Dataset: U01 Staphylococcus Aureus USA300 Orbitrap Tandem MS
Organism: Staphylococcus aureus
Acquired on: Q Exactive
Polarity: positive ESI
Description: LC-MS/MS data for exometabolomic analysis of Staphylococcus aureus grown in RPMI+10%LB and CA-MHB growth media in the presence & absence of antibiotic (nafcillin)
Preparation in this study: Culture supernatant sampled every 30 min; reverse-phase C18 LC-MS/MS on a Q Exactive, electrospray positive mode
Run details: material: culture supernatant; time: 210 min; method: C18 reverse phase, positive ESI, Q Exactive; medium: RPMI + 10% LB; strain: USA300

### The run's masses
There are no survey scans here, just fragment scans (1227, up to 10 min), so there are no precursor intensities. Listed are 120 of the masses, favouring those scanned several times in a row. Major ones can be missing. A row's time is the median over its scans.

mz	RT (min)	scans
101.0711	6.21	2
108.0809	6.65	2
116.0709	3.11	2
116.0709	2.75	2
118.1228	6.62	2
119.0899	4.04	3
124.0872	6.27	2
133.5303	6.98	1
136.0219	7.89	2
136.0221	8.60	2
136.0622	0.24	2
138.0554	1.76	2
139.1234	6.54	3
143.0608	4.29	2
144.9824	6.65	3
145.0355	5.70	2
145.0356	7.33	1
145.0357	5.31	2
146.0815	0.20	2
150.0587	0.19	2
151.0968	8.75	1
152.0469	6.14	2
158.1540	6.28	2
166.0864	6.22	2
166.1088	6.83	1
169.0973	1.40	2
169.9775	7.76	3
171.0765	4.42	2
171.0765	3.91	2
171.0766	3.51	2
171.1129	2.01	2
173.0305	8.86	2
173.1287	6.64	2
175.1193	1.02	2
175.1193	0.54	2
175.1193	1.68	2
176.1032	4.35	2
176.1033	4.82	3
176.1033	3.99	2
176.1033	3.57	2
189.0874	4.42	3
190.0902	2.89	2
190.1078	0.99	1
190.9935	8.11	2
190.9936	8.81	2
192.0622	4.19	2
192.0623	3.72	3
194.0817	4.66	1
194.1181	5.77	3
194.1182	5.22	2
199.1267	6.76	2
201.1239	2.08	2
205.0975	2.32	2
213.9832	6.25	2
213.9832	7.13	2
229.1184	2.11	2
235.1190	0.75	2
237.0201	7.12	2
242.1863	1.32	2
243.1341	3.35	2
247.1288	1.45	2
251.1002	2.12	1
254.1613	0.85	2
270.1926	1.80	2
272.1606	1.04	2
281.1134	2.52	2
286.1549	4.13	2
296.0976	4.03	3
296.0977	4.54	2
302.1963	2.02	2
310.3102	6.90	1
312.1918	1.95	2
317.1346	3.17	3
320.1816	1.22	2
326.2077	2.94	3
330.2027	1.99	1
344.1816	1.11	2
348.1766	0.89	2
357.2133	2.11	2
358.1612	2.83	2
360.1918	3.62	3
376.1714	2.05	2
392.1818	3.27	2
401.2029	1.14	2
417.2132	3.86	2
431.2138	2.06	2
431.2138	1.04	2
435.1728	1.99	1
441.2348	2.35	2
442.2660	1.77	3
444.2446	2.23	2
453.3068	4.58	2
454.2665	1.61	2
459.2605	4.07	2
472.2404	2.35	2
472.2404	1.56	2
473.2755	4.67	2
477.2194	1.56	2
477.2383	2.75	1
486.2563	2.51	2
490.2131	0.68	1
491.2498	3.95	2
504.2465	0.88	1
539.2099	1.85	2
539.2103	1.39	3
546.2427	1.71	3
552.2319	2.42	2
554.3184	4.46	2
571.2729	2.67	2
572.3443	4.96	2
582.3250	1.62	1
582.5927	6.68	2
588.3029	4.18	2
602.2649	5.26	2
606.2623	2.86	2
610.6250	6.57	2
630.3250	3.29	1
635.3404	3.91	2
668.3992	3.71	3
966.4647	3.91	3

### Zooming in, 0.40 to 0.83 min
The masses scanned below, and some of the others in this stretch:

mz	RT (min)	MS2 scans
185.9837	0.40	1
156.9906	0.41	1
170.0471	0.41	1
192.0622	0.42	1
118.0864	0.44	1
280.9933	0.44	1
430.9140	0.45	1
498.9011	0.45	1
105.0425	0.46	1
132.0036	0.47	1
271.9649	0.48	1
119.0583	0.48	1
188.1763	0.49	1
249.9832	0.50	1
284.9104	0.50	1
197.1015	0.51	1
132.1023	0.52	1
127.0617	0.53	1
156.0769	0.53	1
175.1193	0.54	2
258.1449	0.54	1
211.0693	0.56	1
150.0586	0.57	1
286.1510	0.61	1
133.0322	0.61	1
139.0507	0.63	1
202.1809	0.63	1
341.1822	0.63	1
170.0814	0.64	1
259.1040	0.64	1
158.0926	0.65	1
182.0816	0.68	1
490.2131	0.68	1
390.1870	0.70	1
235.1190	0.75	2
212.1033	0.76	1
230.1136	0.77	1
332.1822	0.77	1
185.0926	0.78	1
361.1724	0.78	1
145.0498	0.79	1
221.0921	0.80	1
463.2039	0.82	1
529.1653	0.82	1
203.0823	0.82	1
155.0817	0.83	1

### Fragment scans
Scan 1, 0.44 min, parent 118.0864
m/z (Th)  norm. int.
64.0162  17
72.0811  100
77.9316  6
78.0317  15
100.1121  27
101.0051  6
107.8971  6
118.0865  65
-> The ion is C5H12NO2+. Confidence 1.00.
Fragment ions:
72.0811 C4H10N+ (CH2O2 lost)
118.0865 C5H12NO2+ (precursor)

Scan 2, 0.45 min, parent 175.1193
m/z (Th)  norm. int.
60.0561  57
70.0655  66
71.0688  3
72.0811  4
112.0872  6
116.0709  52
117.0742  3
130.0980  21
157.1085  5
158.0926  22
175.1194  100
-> Putatively Arginine (C6H14N4O2, [M+H]+): N=C(N)NCCCC(N)C(=O)O.
Fragment ions:
70.0655 C4H8N+ (C2H7N3O2 lost)
72.0811 C4H10N+ (C2H5N3O2 lost)
112.0872 C5H10N3+ (CH5NO2 lost)
116.0709 C5H10NO2+ from *CCCC(N)C(=O)O
130.0980 C5H12N3O+ (CH3NO lost)
157.1085 C6H13N4O+ (H2O lost)
158.0926 C6H12N3O2+ (NH3 lost)
175.1194 C6H15N4O2+ (precursor)

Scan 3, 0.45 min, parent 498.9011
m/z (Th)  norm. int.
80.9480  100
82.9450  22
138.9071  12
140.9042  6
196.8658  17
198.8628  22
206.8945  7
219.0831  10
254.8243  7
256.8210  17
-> Likely salt cluster ion. Confidence 0.80.

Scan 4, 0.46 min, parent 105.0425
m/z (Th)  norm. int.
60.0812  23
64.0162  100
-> Ion formula probably C4H6N2Na+. This scan alone may not settle the call. Confidence 0.77.
Fragment ions:
64.0162 C2H3NNa+ (C2H3N lost)

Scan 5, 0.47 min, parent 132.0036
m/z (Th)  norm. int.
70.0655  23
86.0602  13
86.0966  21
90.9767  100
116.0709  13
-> Reads as salt cluster ion (C3H4NO2Na2+). Confidence 0.97.

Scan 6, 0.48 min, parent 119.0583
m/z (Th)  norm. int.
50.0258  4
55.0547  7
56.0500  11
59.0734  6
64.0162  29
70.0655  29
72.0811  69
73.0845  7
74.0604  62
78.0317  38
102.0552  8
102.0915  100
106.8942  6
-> Small ions: 102.0552 C4H8NO2+, 74.0604 C3H8NO+, 70.0655 C4H8N+, 56.0500 C3H6N+, 55.0547 C4H7+. Commonly read as 70.0655 (proline immonium), though other structures fit.

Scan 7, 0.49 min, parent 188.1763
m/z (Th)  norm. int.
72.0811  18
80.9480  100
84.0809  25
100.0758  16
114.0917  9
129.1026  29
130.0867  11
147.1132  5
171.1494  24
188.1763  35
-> Likely formula C9H21N3O ([M+H]+, ion C9H22N3O+).

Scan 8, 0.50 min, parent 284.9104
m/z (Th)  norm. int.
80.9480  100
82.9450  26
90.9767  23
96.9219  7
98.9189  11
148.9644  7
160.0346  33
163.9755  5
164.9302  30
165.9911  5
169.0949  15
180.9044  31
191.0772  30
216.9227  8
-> Likely inorganic or metal-containing ion. Confidence 0.65.

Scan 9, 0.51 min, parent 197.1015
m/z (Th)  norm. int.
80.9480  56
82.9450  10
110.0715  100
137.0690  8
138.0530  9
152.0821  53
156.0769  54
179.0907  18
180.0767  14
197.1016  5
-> Elutes with scan 2, and the two masses fit one molecule, C6H14N4O2, as [M+H]+ there and [M+Na]+ here. That would make the ion C6H14N4NaO2+.
Fragment ions:
110.0715 C5H8N3+
137.0690 C5H10N2NaO+ (CH4N2O lost)
138.0530 C5H9NNaO2+ (CH5N3 lost)
156.0769 C6H10N3O2+
179.0907 C6H12N4NaO+ (H2O lost)
197.1016 C6H14N4NaO2+ (precursor)
Structure candidates for C6H14N4O2 [M+Na]+, most likely first:
Arginine, NC(N)=NCCCC(N)C(=O)O 0.28
none of these 0.72

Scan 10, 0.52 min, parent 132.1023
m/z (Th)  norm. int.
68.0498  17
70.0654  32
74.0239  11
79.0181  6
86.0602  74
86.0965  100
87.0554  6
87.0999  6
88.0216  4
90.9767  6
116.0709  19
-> [M+H]+ of C6H13NO2; a weak lead is Leucine, CC(C)CC(N)C(=O)O or something close to it. Confidence 0.55.
Fragment ions:
68.0498 C4H6N+
70.0654 C4H8N+ (C2H6O2 lost)
74.0239 C2H4NO2+ (C4H10 lost)
86.0602 C4H8NO+ (C2H6O lost)
86.0965 C5H12N+ (CH2O2 lost)
116.0709 C5H10NO2+ (CH4 lost)

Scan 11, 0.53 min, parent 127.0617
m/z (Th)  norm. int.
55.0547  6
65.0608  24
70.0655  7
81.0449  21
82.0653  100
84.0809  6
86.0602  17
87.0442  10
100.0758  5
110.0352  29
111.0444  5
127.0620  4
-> Likely formula C4H6N4O ([M+H]+, ion C4H7N4O+). Some main peaks are unassigned, so the spectrum may be mixed.

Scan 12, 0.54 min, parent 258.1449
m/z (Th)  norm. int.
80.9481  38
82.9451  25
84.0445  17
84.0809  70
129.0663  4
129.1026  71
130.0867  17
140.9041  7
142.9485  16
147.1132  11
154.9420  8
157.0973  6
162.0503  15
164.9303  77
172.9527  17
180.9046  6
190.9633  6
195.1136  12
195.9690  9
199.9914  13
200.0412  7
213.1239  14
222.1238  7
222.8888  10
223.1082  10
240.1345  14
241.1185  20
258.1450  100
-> The ion is C11H20N3O4+. Confidence 0.95. Class: Carboxylic acids and derivatives.
Fragment ions:
84.0445 C4H6NO+ (C7H14N2O3 lost)
84.0809 C5H10N+ (C6H10N2O4 lost)
129.0663 C5H9N2O2+ (C6H11NO2 lost)
129.1026 C6H13N2O+ (C5H7NO3 lost)
130.0867 C6H12NO2+ (C5H8N2O2 lost)
147.1132 C6H15N2O2+ (C5H5NO2 lost)
157.0973 C7H13N2O2+ (C4H7NO2 lost)
162.0503 C4H8N3O4+ (C7H12 lost)
195.1136 C10H15N2O2+ (CH5NO2 lost)
213.1239 C10H17N2O3+ (CH3NO lost)
222.1238 C11H16N3O2+ (2 H2O lost)
223.1082 C11H15N2O3+ (H2O + NH3 lost)
240.1345 C11H18N3O3+ (H2O lost)
241.1185 C11H17N2O4+ (NH3 lost)
258.1450 C11H20N3O4+ (precursor)

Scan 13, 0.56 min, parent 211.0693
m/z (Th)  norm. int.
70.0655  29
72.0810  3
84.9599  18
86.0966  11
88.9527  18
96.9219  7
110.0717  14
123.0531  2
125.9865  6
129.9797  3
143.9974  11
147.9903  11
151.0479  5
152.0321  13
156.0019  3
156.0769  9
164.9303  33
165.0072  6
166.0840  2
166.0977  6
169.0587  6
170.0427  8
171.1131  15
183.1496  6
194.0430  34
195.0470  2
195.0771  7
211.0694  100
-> Ion formula probably C7H12N2NaO4+.

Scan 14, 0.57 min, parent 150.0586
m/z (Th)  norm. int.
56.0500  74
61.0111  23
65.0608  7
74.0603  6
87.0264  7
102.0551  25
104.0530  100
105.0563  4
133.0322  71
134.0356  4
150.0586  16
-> C5H11NO2S, seen as [M+H]+. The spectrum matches Methionine, O=C(O)C(N)CCSC (MSI level 2).
Fragment ions:
56.0500 C3H6N+ (C2H6O2S lost)
61.0111 C2H5S+ (C3H7NO2 lost)
74.0603 C3H8NO+ (C2H4OS lost)
87.0264 C4H7S+ (CH5NO2 lost)
102.0551 C4H8NO2+ (CH4S lost)
104.0530 C4H10NS+ (CH2O2 lost)
133.0322 C5H9O2S+ (NH3 lost)
150.0586 C5H12NO2S+ (precursor)

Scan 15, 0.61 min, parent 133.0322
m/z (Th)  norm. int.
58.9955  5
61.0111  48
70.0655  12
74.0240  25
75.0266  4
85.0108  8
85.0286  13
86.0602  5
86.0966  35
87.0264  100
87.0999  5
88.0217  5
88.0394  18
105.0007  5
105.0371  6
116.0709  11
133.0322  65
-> Appears at about the same time as scan 14, and together they fit one molecule, C5H11NO2S, as [M+H]+ there and [M+H-NH3]+ here. From this scan alone: Mass differences fit CH2O2 to 87.0264, CH4S to 85.0286. Small ions: 85.0286 C4H5O2+.

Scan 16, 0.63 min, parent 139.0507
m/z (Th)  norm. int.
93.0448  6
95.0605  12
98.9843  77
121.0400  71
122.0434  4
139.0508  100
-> The ion is C6H7N2O2+. This scan alone may not settle the call. Confidence 0.96.
Fragment ions:
93.0448 C5H5N2+ (CH2O2 lost)
95.0605 C5H7N2+ (CO2 lost)
121.0400 C6H5N2O+ (H2O lost)
139.0508 C6H7N2O2+ (precursor)

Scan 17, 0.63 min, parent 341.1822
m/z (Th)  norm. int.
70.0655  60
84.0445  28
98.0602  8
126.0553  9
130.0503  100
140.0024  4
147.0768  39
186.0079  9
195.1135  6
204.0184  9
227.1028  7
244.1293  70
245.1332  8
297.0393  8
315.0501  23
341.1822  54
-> [M+H]+ of C15H24N4O5; a weak lead is Pro-Pro-Gln, NC(=O)CCC(NC(=O)C1CCCN1C(=O)C1CCCN1)C(=O)O or something close to it. Confidence 0.60.
Fragment ions:
70.0655 C4H8N+
84.0445 C4H6NO+
98.0602 C5H8NO+
126.0553 C6H8NO2+
130.0503 C5H8NO3+
147.0768 C5H11N2O3+ (C10H14N2O2 lost)
195.1135 C10H15N2O2+ (C5H10N2O3 lost)
227.1028 C10H15N2O4+ (C5H10N2O lost)
244.1293 C10H18N3O4+ (C5H7NO lost)
341.1822 C15H25N4O5+ (precursor)

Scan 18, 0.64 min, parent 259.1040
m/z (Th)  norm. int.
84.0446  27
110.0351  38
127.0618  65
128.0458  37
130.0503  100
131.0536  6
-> Likely Acadesine, NC(=O)c1ncn(C2OC(CO)C(O)C2O)c1N or a close isomer (C9H14N4O5, [M+H]+). Confidence 0.71.
Fragment ions:
84.0446 C4H6NO+ (C5H9N3O4 lost)
110.0351 C4H4N3O+ (C5H11NO4 lost)
127.0618 C4H7N4O+ (C5H8O4 lost)
128.0458 C4H6N3O2+ (C5H9NO3 lost)
130.0503 C5H8NO3+ (C4H7N3O2 lost)
Structure candidates for C9H14N4O5 [M+H]+, most likely first:
Acadesine, NC(=O)c1ncn(C2OC(CO)C(O)C2O)c1N 0.33
none of these 0.67

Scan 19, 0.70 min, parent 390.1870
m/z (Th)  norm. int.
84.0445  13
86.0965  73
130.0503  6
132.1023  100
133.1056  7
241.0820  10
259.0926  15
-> [M+H]+ of C16H27N3O8; a weak lead is Glu-Glu-Ile, CCC(C)C(NC(=O)C(CCC(=O)O)NC(=O)C(N)CCC(=O)O)C(=O)O or something close to it. Confidence 0.50.
Fragment ions:
84.0445 C4H6NO+
86.0965 C5H12N+
130.0503 C5H8NO3+
132.1023 C6H14NO2+
241.0820 C10H13N2O5+ (C6H15NO3 lost)
259.0926 C10H15N2O6+ (C6H13NO2 lost)
Structure candidates for C16H27N3O8 [M+H]+, most likely first:
Glu-Glu-Ile, CCC(C)C(NC(=O)C(CCC(=O)O)NC(=O)C(N)CCC(=O)O)C(=O)O 0.30
Glu-Glu-Leu, CC(C)CC(NC(=O)C(CCC(=O)O)NC(=O)C(N)CCC(=O)O)C(=O)O 0.10
Glu-Ile-Glu, CCC(C)C(NC(=O)C(N)CCC(=O)O)C(=O)NC(CCC(=O)O)C(=O)O 0.03
none of these 0.57

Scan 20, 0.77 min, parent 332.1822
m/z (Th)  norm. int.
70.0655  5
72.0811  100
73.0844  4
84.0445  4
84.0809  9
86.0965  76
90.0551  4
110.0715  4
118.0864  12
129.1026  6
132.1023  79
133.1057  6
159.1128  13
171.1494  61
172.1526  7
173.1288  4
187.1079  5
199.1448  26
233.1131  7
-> Likely formula C14H25N3O6 ([M+H]+, ion C14H26N3O6+). Confidence 0.94.
Fragment ions:
70.0655 C4H8N+
72.0811 C4H10N+
84.0445 C4H6NO+
84.0809 C5H10N+
86.0965 C5H12N+
90.0551 C3H8NO2+
110.0715 C5H8N3+
118.0864 C5H12NO2+
129.1026 C6H13N2O+
132.1023 C6H14NO2+
159.1128 C7H15N2O2+ (C7H11NO4 lost)
171.1494 C9H19N2O+ (C5H7NO5 lost)
173.1288 C8H17N2O2+ (C6H9NO4 lost)
187.1079 C8H15N2O3+ (C6H11NO3 lost)
199.1448 C10H19N2O2+ (C4H7NO4 lost)
233.1131 C9H17N2O5+ (C5H9NO lost)
Structure candidates for C14H25N3O6 [M+H]+, most likely first:
Val-Val-Asp, CC(C)C(N)C(=O)NC(C(=O)NC(CC(=O)O)C(=O)O)C(C)C 0.16
none of these 0.84

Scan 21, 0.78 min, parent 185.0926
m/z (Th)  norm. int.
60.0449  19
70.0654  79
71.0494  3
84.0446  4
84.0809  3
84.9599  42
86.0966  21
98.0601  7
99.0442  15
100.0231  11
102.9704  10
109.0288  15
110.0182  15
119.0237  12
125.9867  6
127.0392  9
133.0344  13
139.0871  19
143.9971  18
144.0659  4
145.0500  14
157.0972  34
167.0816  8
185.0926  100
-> Likely formula C8H12N2O3 ([M+H]+, ion C8H13N2O3+). Confidence 0.90. Class: Carboxylic acids and derivatives.
Fragment ions:
60.0449 C2H6NO+ (C6H7NO2 lost)
70.0654 C4H8N+ (C4H5NO3 lost)
71.0494 C4H7O+ (C4H6N2O2 lost)
84.0446 C4H6NO+ (C4H7NO2 lost)
84.0809 C5H10N+ (C3H3NO3 lost)
86.0966 C5H12N+ (C3HNO3 lost)
98.0601 C5H8NO+ (C3H5NO2 lost)
99.0442 C5H7O2+ (C3H6N2O lost)
109.0288 C6H5O2+ (C2H8N2O lost)
127.0392 C6H7O3+ (C2H6N2 lost)
139.0871 C7H11N2O+ (CH2O2 lost)
144.0659 C6H10NO3+ (C2H3N lost)
157.0972 C7H13N2O2+ (CO lost)
167.0816 C8H11N2O2+ (H2O lost)
185.0926 C8H13N2O3+ (precursor)

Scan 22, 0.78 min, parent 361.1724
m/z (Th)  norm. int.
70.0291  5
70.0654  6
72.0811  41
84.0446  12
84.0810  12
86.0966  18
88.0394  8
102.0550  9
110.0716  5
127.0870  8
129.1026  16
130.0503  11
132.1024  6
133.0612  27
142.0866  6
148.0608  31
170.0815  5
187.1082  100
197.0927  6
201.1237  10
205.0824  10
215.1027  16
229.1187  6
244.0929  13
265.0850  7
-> Likely formula C14H24N4O7 ([M+H]+, ion C14H25N4O7+). Confidence 0.87.
Fragment ions:
70.0291 C3H4NO+
70.0654 C4H8N+
72.0811 C4H10N+
84.0446 C4H6NO+
84.0810 C5H10N+
86.0966 C5H12N+
88.0394 C3H6NO2+
102.0550 C4H8NO2+
110.0716 C5H8N3+
127.0870 C6H11N2O+
129.1026 C6H13N2O+
130.0503 C5H8NO3+
132.1024 C6H14NO2+
133.0612 C4H9N2O3+
142.0866 C7H12NO2+
148.0608 C5H10NO4+
170.0815 C8H12NO3+ (C6H13N3O4 lost)
187.1082 C8H15N2O3+ (C6H10N2O4 lost)
197.0927 C9H13N2O3+ (C5H12N2O4 lost)
201.1237 C9H17N2O3+ (C5H8N2O4 lost)
205.0824 C7H13N2O5+ (C7H12N2O2 lost)
215.1027 C9H15N2O4+ (C5H10N2O3 lost)
229.1187 C10H17N2O4+ (C4H8N2O3 lost)
244.0929 C9H14N3O5+ (C5H11NO2 lost)

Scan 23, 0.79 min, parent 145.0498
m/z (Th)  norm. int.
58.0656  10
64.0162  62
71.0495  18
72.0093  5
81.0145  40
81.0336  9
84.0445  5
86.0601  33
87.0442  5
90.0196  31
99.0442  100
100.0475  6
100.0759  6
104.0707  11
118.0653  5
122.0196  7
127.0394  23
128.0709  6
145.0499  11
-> The ion is C6H9O4+. Confidence 0.98.
Fragment ions:
71.0495 C4H7O+ (C2H2O3 lost)
81.0336 C5H5O+ (CH2O2 + H2O lost)
87.0442 C4H7O2+ (C2H2O2 lost)
99.0442 C5H7O2+ (CH2O2 lost)
127.0394 C6H7O3+ (H2O lost)
145.0499 C6H9O4+ (precursor)

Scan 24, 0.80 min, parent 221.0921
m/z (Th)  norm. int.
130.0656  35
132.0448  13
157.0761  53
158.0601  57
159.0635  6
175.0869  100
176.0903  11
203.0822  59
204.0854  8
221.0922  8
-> Tentatively Oxindolylalanine, NC(CC1C(=O)Nc2ccccc21)C(=O)O (C11H12N2O3, [M+H]+). Confidence 0.53.
Fragment ions:
130.0656 C9H8N+ (C2H5NO3 lost)
132.0448 C8H6NO+ (C3H7NO2 lost)
157.0761 C10H9N2+ (CH2O2 + H2O lost)
158.0601 C10H8NO+ (CH5NO2 lost)
175.0869 C10H11N2O+ (CH2O2 lost)
203.0822 C11H11N2O2+ (H2O lost)
221.0922 C11H13N2O3+ (precursor)
Structure candidates for C11H12N2O3 [M+H]+, most likely first:
Oxindolylalanine, NC(CC1C(=O)Nc2ccccc21)C(=O)O 0.53
O=C(O)C1CC2c3ccccc3NOC2N1 0.04
2-(3-amino-2-oxo-3,4-dihydro-1H-quinolin-4-yl)acetic acid, NC1C(=O)Nc2ccccc2C1CC(=O)O 0.04
O=C(O)C1CC2(O)c3ccccc3NC2N1 0.03
none of these 0.36

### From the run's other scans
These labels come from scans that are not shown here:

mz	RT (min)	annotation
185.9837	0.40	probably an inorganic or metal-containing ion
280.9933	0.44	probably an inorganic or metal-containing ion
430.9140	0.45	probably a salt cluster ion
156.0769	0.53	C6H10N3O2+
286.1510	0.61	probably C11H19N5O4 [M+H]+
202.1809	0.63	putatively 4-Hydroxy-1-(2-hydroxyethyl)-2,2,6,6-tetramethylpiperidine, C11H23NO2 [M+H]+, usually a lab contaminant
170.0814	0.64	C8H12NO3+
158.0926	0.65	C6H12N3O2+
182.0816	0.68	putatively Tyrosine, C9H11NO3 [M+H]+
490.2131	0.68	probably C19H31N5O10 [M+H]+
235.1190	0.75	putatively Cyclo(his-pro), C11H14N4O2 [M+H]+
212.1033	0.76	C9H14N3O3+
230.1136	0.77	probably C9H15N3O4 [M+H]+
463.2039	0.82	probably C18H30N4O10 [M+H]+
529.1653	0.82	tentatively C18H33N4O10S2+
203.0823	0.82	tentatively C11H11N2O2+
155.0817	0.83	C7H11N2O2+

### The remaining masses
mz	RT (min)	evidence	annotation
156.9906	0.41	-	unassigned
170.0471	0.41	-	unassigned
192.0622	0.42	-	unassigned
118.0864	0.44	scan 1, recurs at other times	C5H12NO2+ (perhaps background, or a peak's tail)
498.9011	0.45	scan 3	probably a salt cluster ion
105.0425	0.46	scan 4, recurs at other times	tentatively C4H6N2Na+ (perhaps background, or a peak's tail)
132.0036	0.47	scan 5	probably a salt cluster ion
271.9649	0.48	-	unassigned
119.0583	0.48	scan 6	unassigned
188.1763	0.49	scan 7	probably C9H21N3O [M+H]+
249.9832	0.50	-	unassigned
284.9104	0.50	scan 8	probably an inorganic or metal-containing ion
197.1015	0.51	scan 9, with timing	probably [M+Na]+ of the molecule that gives 175.1193 (putatively Arginine)
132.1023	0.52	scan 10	tentatively Leucine or an isomer, C6H13NO2 [M+H]+
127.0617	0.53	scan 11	probably C4H6N4O [M+H]+ (the spectrum may be mixed)
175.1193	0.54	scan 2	putatively Arginine, C6H14N4O2 [M+H]+
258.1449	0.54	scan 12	C11H20N3O4+
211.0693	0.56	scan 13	tentatively C7H12N2NaO4+
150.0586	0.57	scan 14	putatively Methionine, C5H11NO2S [M+H]+
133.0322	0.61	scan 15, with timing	probably [M+H-NH3]+ of the molecule that gives 150.0586 (putatively Methionine)
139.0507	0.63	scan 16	probably C6H7N2O2+
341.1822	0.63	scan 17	tentatively Pro-Pro-Gln or an isomer, C15H24N4O5 [M+H]+
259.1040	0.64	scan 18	likely Acadesine or an isomer, C9H14N4O5 [M+H]+
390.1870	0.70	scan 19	tentatively Glu-Glu-Ile or an isomer, C16H27N3O8 [M+H]+
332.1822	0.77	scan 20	probably C14H25N3O6 [M+H]+
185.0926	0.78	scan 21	probably C8H12N2O3 [M+H]+
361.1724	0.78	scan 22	probably C14H24N4O7 [M+H]+
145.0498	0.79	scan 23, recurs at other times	C6H9O4+ (perhaps background, or a peak's tail)
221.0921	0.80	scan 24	tentatively Oxindolylalanine, C11H12N2O3 [M+H]+

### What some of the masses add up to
- At 0.54 min, 2 masses probably come from one molecule, putatively Arginine (C6H14N4O2): 175.1193 [M+H]+ and 197.1015 [M+Na]+.
- At 0.57 min, 2 masses probably come from one molecule, putatively Methionine (C5H11NO2S): 150.0586 [M+H]+ and 133.0322 [M+H-NH3]+.